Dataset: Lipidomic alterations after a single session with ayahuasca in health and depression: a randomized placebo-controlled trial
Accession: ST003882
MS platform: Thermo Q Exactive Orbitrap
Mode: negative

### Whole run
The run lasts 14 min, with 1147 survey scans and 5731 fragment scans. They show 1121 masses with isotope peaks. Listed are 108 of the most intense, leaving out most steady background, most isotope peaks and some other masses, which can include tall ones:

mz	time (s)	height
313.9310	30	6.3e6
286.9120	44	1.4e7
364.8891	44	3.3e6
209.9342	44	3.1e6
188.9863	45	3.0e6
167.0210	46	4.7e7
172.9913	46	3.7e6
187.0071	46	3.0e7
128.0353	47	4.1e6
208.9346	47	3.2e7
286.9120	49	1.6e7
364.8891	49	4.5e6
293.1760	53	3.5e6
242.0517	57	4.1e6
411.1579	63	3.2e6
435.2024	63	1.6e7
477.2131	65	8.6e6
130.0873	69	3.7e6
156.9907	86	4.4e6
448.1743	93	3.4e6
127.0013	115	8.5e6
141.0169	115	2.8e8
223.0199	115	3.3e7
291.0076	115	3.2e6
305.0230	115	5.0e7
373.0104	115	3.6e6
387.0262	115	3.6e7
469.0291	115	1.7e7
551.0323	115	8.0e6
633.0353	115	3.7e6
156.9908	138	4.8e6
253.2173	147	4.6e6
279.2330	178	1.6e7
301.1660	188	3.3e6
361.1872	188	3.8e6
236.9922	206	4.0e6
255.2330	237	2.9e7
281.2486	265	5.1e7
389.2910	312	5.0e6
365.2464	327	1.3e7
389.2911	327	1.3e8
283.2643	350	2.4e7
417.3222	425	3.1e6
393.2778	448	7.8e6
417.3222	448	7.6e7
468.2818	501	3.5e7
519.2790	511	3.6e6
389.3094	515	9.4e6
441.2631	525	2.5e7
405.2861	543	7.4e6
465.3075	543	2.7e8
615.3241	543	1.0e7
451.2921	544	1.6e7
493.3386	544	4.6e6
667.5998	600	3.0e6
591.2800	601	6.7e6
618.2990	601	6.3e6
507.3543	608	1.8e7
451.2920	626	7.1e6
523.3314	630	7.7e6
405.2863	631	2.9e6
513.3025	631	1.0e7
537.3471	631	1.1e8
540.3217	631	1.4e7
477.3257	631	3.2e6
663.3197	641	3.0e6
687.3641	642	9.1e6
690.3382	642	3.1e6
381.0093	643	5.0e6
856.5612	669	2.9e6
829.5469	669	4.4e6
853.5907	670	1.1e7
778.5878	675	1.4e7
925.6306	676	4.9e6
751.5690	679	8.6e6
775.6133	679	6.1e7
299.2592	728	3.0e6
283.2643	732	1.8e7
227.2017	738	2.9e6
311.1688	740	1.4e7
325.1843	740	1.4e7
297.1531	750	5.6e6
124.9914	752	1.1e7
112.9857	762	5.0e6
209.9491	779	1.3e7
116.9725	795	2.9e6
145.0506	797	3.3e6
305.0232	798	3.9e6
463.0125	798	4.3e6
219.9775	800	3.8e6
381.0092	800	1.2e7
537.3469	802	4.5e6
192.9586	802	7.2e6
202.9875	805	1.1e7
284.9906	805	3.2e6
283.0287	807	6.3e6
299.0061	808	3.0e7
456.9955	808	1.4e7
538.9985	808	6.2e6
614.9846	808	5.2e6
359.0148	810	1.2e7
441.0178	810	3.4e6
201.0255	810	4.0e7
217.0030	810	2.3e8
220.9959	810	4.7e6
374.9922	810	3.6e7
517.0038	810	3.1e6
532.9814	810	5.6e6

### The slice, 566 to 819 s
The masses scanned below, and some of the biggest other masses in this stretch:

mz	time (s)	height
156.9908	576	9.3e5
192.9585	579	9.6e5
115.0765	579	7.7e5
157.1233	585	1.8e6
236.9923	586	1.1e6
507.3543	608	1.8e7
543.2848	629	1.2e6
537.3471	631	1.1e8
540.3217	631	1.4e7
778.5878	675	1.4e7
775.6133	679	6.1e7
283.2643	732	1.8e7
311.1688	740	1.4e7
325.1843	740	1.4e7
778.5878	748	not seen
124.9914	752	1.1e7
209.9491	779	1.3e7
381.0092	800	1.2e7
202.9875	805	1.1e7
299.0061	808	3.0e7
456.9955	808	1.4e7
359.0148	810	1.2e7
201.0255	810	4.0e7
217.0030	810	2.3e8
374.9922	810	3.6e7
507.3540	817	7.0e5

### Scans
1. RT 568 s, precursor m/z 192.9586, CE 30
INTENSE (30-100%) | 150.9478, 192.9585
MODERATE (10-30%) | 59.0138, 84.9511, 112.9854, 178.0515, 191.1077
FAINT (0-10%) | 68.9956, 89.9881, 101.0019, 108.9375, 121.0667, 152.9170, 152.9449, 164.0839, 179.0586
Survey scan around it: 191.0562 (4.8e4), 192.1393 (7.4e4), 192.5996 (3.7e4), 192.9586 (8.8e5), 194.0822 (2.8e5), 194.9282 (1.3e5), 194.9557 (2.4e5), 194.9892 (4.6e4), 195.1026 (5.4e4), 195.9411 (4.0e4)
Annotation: Reads as inorganic or metal-containing ion.

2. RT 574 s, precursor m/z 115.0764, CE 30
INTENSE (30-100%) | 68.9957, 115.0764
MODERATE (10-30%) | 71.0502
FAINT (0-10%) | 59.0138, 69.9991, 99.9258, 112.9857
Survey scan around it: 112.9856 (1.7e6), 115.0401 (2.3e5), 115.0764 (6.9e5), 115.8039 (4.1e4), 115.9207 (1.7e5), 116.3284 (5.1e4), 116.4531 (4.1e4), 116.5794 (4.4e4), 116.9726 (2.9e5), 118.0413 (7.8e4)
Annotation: Likely formula C6H12O2 ([M-H]-, ion C6H11O2-). Much of the strong signal is not assigned to this ion.

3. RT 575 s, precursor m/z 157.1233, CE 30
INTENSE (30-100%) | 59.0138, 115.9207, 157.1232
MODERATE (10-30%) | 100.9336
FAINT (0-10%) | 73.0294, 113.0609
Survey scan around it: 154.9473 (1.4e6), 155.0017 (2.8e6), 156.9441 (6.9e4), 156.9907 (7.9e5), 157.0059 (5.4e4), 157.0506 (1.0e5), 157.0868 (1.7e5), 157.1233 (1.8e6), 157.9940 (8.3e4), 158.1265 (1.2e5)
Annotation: Likely formula C9H18O2 ([M-H]-, ion C9H17O2-).
Peak formulas, by exact mass: 157.1232 = precursor; 59.0138 = C2H3O2-

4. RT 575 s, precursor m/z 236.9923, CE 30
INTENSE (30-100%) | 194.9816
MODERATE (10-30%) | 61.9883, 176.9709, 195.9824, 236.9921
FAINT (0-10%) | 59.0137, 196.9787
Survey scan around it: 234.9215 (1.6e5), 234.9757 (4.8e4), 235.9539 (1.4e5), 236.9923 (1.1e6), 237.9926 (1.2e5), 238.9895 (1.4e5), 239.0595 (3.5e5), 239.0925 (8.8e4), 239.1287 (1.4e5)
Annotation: Reads as inorganic or metal-containing ion.

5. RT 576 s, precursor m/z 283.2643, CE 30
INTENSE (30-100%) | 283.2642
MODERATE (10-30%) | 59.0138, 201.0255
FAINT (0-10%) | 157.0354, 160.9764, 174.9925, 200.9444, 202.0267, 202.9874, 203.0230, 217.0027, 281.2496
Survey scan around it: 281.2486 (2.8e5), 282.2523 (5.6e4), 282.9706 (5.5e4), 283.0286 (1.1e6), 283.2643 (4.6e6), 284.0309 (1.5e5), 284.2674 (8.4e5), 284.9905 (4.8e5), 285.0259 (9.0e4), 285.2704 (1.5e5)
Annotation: Likely formula C18H36O2 ([M-H]-, ion C18H35O2-).

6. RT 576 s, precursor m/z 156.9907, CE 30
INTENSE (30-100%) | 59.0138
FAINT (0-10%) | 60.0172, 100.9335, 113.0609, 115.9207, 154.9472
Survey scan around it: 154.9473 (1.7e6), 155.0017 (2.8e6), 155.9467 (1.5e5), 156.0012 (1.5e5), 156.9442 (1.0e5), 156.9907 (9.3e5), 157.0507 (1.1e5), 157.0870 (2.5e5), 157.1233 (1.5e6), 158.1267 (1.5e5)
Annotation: Mass differences fit H3PO4 to 59.0138. Fragments with one fitting formula: 59.0138 C2H3O2-. Formula: undetermined. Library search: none. The spectrum may be mixed.

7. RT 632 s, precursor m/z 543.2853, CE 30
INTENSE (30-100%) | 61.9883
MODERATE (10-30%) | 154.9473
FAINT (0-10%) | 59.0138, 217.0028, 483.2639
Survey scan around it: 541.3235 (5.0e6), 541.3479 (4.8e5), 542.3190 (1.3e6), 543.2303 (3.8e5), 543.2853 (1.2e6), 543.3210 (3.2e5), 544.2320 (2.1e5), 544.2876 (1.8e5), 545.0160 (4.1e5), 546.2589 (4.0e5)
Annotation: Fragments with one fitting formula: 59.0138 C2H3O2-. Formula candidates: C27H48N2O3PS2- 0.59. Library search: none.

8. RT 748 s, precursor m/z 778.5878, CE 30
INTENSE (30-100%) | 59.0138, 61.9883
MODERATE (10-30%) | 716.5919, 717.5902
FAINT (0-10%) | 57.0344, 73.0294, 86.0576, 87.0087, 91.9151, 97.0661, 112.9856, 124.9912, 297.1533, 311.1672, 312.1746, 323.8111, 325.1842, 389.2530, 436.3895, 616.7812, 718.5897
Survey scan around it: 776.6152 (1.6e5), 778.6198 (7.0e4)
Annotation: Fragments with one fitting formula: 97.0661 C6H9O-, 59.0138 C2H3O2-. Formula: undetermined. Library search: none.

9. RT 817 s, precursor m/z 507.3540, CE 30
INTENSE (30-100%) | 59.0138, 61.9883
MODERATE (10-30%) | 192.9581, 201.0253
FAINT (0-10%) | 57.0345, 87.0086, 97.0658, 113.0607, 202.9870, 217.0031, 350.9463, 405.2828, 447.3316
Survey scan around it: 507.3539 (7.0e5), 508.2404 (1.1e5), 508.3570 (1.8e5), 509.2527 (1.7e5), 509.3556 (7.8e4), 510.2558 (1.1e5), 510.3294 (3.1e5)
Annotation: Fragments with one fitting formula: 97.0658 C6H9O-, 87.0086 C3H3O3-, 59.0138 C2H3O2-. Formula: undetermined. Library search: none.

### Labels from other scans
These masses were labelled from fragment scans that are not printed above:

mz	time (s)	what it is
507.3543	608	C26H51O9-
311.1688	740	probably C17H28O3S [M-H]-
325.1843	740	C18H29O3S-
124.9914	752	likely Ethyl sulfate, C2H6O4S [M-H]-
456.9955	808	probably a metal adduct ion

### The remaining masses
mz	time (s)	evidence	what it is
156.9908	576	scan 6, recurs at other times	no label (perhaps background, or a peak's tail)
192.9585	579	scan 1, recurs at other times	probably an inorganic or metal-containing ion (perhaps background, or a peak's tail)
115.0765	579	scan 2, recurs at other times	probably C6H12O2 [M-H]- (the spectrum may be mixed) (perhaps background, or a peak's tail)
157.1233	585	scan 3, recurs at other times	probably C9H18O2 [M-H]- (perhaps background, or a peak's tail)
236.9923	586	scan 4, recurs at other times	probably an inorganic or metal-containing ion (perhaps background, or a peak's tail)
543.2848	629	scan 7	no label
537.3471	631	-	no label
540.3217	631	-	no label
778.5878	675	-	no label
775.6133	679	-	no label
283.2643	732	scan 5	probably C18H36O2 [M-H]-
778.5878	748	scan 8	no label
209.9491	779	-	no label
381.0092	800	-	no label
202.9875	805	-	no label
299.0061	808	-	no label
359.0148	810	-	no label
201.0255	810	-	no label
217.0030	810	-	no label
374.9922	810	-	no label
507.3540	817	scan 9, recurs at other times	no label (perhaps background, or a peak's tail)